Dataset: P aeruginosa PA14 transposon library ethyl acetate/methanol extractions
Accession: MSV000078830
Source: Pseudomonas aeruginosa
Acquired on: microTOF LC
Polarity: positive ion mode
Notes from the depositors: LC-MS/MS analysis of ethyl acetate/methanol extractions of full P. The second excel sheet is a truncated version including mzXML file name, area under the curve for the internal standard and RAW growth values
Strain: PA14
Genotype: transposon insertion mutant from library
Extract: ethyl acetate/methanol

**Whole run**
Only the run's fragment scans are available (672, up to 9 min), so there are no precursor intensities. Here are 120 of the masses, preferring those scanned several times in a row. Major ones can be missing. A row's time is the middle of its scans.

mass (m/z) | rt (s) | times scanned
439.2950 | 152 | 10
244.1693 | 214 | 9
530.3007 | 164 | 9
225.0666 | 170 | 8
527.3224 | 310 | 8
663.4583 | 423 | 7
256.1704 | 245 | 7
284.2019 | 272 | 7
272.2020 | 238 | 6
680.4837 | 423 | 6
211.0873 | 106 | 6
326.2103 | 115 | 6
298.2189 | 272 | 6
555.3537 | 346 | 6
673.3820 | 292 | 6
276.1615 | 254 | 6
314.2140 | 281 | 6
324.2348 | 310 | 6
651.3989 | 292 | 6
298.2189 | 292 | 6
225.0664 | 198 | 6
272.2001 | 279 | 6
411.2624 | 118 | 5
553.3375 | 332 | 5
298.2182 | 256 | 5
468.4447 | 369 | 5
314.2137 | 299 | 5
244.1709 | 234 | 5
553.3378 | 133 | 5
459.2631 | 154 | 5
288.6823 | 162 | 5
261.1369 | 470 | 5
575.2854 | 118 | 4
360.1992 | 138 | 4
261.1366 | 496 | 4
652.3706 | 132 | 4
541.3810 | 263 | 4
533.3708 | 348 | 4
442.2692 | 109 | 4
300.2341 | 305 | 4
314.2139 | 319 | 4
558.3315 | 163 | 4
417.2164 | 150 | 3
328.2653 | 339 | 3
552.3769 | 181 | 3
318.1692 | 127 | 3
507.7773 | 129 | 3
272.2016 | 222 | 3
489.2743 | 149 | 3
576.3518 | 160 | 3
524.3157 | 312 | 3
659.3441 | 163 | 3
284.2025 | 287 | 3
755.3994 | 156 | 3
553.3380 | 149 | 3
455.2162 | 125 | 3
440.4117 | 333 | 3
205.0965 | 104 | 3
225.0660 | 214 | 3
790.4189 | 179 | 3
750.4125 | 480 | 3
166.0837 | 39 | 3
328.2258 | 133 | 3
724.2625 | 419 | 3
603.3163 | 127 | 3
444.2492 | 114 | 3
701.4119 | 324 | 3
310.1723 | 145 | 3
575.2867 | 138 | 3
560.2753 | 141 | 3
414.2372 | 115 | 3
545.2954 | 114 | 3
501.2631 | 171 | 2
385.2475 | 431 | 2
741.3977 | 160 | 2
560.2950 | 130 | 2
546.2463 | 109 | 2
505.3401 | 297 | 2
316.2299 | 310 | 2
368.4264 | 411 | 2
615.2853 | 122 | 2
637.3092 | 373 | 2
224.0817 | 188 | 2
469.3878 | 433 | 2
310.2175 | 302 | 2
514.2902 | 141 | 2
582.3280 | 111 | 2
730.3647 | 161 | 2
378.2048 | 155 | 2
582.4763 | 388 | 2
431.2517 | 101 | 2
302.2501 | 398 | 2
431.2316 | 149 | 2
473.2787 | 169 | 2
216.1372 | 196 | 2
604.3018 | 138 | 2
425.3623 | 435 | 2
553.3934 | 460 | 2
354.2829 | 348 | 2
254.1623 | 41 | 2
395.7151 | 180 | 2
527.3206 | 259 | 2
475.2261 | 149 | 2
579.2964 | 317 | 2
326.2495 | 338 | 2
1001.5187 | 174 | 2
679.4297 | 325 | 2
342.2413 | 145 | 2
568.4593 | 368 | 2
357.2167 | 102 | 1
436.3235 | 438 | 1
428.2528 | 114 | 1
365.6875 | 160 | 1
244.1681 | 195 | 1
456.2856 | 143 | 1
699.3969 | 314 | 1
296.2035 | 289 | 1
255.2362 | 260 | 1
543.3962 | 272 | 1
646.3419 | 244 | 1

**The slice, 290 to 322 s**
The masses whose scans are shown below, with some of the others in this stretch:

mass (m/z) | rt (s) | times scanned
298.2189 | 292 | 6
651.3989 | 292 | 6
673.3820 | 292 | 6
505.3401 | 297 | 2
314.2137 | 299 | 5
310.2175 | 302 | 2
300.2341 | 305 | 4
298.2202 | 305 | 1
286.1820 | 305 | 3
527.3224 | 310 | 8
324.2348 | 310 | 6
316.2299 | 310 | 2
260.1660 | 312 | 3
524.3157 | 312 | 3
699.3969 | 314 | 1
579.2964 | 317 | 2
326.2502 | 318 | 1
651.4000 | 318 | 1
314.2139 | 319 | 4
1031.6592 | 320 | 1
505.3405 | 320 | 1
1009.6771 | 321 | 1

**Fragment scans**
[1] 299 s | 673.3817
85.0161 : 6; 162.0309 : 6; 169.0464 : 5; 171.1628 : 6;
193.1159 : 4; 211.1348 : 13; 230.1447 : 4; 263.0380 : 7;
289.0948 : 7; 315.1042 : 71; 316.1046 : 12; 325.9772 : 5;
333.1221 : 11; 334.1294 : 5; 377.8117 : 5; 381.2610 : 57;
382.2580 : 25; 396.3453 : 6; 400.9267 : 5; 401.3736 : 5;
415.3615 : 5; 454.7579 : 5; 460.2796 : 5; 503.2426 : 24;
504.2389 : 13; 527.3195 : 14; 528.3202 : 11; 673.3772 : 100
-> Tentatively Rha-Rha-C10-C10, CCCCCCCC(CC(=O)O)OC(=O)CC(CCCCCCC)OC1OC(C)C(O)C(O)C1OC1OC(C)C(O)C(O)C1O or a related isomer (C32H58O13, [M+Na]+). Estimated probability 0.63.
Peak assignments:
m/z 673.3772 C32H58NaO13+ (precursor)
m/z 527.3195 C26H48NaO9+ (loss of C6H10O4)
m/z 415.3615 C28H47O2+
m/z 289.0948 C12H17O8+
m/z 211.1348 C12H19O3+
m/z 169.0464 C6H10NaO4+

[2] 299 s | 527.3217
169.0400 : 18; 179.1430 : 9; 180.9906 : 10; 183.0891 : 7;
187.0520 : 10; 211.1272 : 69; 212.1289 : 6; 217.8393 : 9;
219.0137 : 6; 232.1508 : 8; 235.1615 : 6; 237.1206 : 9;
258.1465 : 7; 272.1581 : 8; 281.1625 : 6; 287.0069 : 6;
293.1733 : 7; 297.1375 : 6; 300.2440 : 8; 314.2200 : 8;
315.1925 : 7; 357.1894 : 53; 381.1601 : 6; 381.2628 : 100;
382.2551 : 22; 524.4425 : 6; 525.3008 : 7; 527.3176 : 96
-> Tentatively Rha-C10-C10, CCCCCCCC(CC(=O)O)OC(=O)CC(CCCCCCC)OC1OC(C)C(O)C(O)C1O or a related isomer (C26H48O9, [M+Na]+). This scan alone may not settle the call. Estimated probability 0.58.
Peak assignments:
m/z 527.3176 C26H48NaO9+ (precursor)
m/z 293.1733 C15H26NaO4+
m/z 281.1625 C12H25O7+
m/z 219.0137 C7H7O8+
m/z 179.1430 C12H19O+

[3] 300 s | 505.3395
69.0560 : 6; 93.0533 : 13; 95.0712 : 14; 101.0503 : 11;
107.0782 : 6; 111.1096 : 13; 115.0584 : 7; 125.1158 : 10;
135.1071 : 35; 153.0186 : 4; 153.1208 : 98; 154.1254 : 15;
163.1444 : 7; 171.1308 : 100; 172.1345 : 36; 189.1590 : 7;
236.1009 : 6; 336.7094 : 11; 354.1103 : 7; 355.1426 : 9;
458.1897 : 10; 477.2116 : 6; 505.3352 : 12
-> Ion formula probably C26H49O9+. This scan alone may not settle the call. Much of the strong signal is not assigned to this ion.

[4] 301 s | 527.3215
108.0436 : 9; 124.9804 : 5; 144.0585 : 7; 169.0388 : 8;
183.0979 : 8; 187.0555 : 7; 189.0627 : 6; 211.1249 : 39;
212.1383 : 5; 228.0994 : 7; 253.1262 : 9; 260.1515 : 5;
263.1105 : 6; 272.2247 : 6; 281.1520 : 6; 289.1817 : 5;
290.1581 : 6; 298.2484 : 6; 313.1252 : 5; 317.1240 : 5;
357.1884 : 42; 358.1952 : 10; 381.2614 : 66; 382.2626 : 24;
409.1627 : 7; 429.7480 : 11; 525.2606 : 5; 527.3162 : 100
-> [M+Na]+ of C26H48O9; probably Rha-C10-C10, CCCCCCCC(CC(=O)O)OC(=O)CC(CCCCCCC)OC1OC(C)C(O)C(O)C1O or a near isomer. Estimated probability 0.75.
Peak assignments:
m/z 527.3162 C26H48NaO9+ (precursor)
m/z 381.2614 C20H38NaO5+ (loss of C6H10O4)
m/z 313.1252 C13H22NaO7+
m/z 289.1817 C18H25O3+
m/z 253.1262 C10H21O7+
m/z 183.0979 C8H16NaO3+

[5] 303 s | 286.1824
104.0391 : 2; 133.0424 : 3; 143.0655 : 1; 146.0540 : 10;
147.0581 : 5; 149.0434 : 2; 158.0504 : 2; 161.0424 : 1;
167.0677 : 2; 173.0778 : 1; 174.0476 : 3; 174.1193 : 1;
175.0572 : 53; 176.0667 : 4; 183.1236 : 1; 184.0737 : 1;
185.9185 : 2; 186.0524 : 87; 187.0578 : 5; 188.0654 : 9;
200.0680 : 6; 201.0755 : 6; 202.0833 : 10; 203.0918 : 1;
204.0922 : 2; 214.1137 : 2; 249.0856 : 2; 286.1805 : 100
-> Probably not a sample metabolite as such: calcium adduct ion, CaC15H29NNa+. Estimated probability 0.79.

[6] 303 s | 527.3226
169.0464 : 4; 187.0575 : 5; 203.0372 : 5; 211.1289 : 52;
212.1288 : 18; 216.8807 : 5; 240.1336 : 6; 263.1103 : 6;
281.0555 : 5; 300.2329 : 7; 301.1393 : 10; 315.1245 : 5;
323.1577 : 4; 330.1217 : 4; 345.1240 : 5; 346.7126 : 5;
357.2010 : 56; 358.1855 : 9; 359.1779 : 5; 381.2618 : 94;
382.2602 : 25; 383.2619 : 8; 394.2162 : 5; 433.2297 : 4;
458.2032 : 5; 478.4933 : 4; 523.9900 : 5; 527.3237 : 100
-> Tentatively Rha-C10-C10, CCCCCCCC(CC(=O)O)OC(=O)CC(CCCCCCC)OC1OC(C)C(O)C(O)C1O or a related isomer (C26H48O9, [M+Na]+). This scan alone may not settle the call. Estimated probability 0.54.
Peak assignments:
m/z 527.3237 C26H48NaO9+ (precursor)
m/z 381.2618 C20H38NaO5+ (loss of C6H10O4)
m/z 211.1289 C10H20NaO3+
m/z 187.0575 C6H12NaO5+
m/z 169.0464 C6H10NaO4+

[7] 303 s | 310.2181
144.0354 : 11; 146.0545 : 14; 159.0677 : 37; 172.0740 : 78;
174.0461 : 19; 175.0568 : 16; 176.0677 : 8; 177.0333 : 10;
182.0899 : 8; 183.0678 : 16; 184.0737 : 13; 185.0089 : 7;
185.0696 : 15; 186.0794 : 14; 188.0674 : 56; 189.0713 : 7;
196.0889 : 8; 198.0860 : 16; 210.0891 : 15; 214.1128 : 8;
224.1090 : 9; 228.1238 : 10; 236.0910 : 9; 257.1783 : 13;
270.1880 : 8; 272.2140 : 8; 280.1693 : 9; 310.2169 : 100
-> Ion formula probably C21H28NO+. Estimated probability 0.55.
Structure candidates for C21H27NO [M+H]+, most likely first:
Pseudopteroxazole, CC(C)=CC1CC(C)C2CCC(C)c3c2c1c(C)c1ncoc31 0.10
not listed 0.90
Peak assignments:
m/z 310.2169 C21H28NO+ (precursor)
m/z 280.1693 C19H22NO+ (loss of C2H6)
m/z 270.1880 C18H24NO+ (loss of C3H4)
m/z 224.1090 C15H14NO+ (loss of C6H14)
m/z 210.0891 C14H12NO+ (loss of C7H16)
m/z 172.0740 C11H10NO+ (loss of C10H18)

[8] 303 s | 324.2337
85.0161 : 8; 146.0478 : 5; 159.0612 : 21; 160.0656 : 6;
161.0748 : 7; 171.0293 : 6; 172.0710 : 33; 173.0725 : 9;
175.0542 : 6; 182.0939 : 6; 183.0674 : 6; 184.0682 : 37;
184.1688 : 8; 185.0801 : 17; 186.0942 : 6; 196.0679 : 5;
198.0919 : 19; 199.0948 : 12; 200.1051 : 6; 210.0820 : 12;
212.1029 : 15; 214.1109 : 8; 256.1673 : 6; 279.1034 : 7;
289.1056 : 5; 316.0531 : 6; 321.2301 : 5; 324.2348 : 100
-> Ion formula probably C22H30NO+. This scan alone may not settle the call. Much of the strong signal is not assigned to this ion.

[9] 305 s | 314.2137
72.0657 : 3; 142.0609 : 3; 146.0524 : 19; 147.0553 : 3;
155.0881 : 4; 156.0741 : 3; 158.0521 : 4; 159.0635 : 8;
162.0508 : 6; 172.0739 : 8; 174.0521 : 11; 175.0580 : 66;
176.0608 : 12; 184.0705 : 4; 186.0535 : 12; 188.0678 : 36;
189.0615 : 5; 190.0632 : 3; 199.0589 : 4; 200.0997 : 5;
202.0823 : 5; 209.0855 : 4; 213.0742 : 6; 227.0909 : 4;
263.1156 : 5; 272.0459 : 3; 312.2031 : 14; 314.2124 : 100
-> Ion formula probably C20H28NO2+. This scan alone may not settle the call. Much of the strong signal is not assigned to this ion.

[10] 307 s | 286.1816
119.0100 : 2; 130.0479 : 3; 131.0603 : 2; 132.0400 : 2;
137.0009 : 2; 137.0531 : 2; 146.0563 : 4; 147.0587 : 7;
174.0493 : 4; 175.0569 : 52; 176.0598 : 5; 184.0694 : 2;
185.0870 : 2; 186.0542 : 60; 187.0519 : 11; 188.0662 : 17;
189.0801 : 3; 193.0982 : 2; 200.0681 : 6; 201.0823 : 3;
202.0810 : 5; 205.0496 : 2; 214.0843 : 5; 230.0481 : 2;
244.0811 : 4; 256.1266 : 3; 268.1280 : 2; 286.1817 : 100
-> Ion formula probably C18H24NO2+. This scan alone may not settle the call.

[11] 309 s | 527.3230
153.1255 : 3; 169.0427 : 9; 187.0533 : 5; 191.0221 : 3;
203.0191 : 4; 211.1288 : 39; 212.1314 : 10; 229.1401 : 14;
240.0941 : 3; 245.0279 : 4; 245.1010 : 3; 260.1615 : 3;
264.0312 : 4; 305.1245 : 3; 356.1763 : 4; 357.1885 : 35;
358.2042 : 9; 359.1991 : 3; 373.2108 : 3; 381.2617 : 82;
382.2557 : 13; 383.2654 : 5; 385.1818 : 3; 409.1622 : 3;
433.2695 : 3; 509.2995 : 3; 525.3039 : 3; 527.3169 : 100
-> Tentatively Rha-C10-C10, CCCCCCCC(CC(=O)O)OC(=O)CC(CCCCCCC)OC1OC(C)C(O)C(O)C1O or a related isomer (C26H48O9, [M+Na]+). Estimated probability 0.51.
Peak assignments:
m/z 527.3169 C26H48NaO9+ (precursor)
m/z 381.2617 C20H38NaO5+ (loss of C6H10O4)
m/z 229.1401 C10H22NaO4+
m/z 211.1288 C10H20NaO3+
m/z 203.0191 C7H7O7+

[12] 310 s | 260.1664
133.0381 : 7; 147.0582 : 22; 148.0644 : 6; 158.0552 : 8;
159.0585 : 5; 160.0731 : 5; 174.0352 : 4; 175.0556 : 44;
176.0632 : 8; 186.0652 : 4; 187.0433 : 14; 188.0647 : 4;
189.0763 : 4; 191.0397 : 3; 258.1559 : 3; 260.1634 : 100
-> Ion formula probably C16H22NO2+. This scan alone may not settle the call.

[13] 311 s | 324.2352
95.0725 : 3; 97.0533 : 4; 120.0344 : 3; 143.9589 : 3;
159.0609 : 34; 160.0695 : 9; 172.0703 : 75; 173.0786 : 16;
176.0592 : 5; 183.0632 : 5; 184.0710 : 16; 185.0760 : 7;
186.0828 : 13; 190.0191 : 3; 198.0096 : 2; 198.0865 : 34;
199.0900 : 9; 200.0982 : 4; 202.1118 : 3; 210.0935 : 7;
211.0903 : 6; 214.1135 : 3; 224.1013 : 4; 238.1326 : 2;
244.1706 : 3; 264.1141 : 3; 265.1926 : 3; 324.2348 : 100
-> Ion formula probably C22H30NO+. This scan alone may not settle the call. Much of the strong signal is not assigned to this ion.

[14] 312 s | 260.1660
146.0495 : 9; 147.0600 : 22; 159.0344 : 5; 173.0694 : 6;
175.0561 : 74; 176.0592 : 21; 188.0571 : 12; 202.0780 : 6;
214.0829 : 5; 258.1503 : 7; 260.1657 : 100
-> Ion formula probably C16H22NO2+. This scan alone may not settle the call. Much of the strong signal is not assigned to this ion.

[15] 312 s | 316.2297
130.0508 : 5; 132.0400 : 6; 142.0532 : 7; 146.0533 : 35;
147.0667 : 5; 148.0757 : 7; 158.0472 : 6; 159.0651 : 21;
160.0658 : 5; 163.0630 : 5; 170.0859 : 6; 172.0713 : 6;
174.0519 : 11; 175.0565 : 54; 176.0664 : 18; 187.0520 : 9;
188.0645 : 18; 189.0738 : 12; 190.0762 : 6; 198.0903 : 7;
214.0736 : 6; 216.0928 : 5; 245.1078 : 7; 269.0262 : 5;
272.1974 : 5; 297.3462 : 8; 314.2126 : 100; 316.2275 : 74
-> Ion formula probably C20H30NO2+. This scan alone may not settle the call.

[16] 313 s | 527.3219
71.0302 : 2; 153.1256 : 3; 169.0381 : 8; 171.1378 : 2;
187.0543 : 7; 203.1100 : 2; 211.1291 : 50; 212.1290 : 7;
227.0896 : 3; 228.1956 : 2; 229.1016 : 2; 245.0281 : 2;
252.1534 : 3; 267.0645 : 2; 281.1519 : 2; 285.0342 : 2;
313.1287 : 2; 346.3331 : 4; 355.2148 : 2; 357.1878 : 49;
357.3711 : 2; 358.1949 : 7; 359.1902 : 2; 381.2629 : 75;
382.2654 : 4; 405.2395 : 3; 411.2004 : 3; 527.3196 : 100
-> [M+Na]+ of C26H48O9; probably Rha-C10-C10, CCCCCCCC(CC(=O)O)OC(=O)CC(CCCCCCC)OC1OC(C)C(O)C(O)C1O or a near isomer. Estimated probability 0.79. Class: Fatty Acyls.
Peak assignments:
m/z 527.3196 C26H48NaO9+ (precursor)
m/z 411.2004 C19H32NaO8+ (loss of C7H16O)
m/z 211.1291 C10H20NaO3+

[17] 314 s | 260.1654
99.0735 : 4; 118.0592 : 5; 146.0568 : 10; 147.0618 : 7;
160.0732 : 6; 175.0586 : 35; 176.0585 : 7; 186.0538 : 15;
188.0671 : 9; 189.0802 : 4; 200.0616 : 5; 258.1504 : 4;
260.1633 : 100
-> Ion formula probably C16H22NO2+. This scan alone may not settle the call.

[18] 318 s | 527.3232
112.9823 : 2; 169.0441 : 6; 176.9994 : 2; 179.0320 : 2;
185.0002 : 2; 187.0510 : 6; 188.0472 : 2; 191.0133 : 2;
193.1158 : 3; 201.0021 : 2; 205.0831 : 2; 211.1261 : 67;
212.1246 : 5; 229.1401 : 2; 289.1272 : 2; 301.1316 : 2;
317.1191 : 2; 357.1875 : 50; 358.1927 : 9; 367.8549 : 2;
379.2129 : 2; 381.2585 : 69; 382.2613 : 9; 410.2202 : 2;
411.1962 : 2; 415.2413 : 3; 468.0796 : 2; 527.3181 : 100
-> [M+Na]+ of C26H48O9; probably Rha-C10-C10, CCCCCCCC(CC(=O)O)OC(=O)CC(CCCCCCC)OC1OC(C)C(O)C(O)C1O or a near isomer. Estimated probability 0.78. Class: Fatty Acyls.
Peak assignments:
m/z 527.3181 C26H48NaO9+ (precursor)
m/z 381.2585 C20H38NaO5+ (loss of C6H10O4)

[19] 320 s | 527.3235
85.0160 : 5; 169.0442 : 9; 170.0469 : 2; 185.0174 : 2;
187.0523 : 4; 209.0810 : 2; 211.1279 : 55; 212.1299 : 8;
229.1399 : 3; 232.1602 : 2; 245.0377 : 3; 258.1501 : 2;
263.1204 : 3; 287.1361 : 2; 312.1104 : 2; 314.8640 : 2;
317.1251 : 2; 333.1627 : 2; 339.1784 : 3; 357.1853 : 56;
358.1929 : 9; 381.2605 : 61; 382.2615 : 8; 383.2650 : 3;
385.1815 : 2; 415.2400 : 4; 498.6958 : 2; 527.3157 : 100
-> [M+Na]+ of C26H48O9; probably Rha-C10-C10, CCCCCCCC(CC(=O)O)OC(=O)CC(CCCCCCC)OC1OC(C)C(O)C(O)C1O or a near isomer. Estimated probability 0.79.
Peak assignments:
m/z 527.3157 C26H48NaO9+ (precursor)
m/z 381.2605 C20H38NaO5+ (loss of C6H10O4)
m/z 357.1853 C16H30NaO7+ (loss of C10H18O2)
m/z 339.1784 C16H28NaO6+ (loss of C10H20O3)
m/z 317.1251 C14H21O8+
m/z 229.1399 C10H22NaO4+
m/z 211.1279 C10H20NaO3+

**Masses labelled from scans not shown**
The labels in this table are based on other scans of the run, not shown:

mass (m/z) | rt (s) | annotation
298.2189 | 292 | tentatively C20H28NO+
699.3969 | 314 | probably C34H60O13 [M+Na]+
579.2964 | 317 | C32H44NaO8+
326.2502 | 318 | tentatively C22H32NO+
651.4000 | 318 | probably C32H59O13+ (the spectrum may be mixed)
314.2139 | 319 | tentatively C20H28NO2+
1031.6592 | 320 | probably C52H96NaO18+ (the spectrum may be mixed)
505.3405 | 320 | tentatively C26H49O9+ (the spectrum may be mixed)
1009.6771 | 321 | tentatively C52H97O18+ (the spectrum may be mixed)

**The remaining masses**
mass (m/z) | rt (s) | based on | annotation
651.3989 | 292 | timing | probably [M+H]+ of the molecule that gives 673.3820 (tentatively Rha-Rha-C10-C10 or an isomer)
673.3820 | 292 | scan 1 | tentatively Rha-Rha-C10-C10 or an isomer, C32H58O13 [M+Na]+
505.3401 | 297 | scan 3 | tentatively C26H49O9+ (the spectrum may be mixed)
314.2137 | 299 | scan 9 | tentatively C20H28NO2+ (the spectrum may be mixed)
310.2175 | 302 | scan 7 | tentatively C21H28NO+
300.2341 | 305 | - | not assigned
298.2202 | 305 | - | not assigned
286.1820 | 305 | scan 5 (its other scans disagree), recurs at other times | probably a calcium adduct ion (perhaps background, or a peak's tail)
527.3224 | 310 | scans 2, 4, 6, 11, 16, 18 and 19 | likely Rha-C10-C10 or an isomer, C26H48O9 [M+Na]+
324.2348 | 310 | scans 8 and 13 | tentatively C22H30NO+ (the spectrum may be mixed)
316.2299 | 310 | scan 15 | tentatively C20H30NO2+
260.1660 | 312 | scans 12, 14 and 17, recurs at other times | tentatively C16H22NO2+ (perhaps background, or a peak's tail)
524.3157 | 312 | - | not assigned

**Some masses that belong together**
- At 292 s, 2 masses probably come from one molecule, tentatively Rha-Rha-C10-C10 or an isomer (C32H58O13): 673.3820 [M+Na]+ and 651.3989 [M+H]+.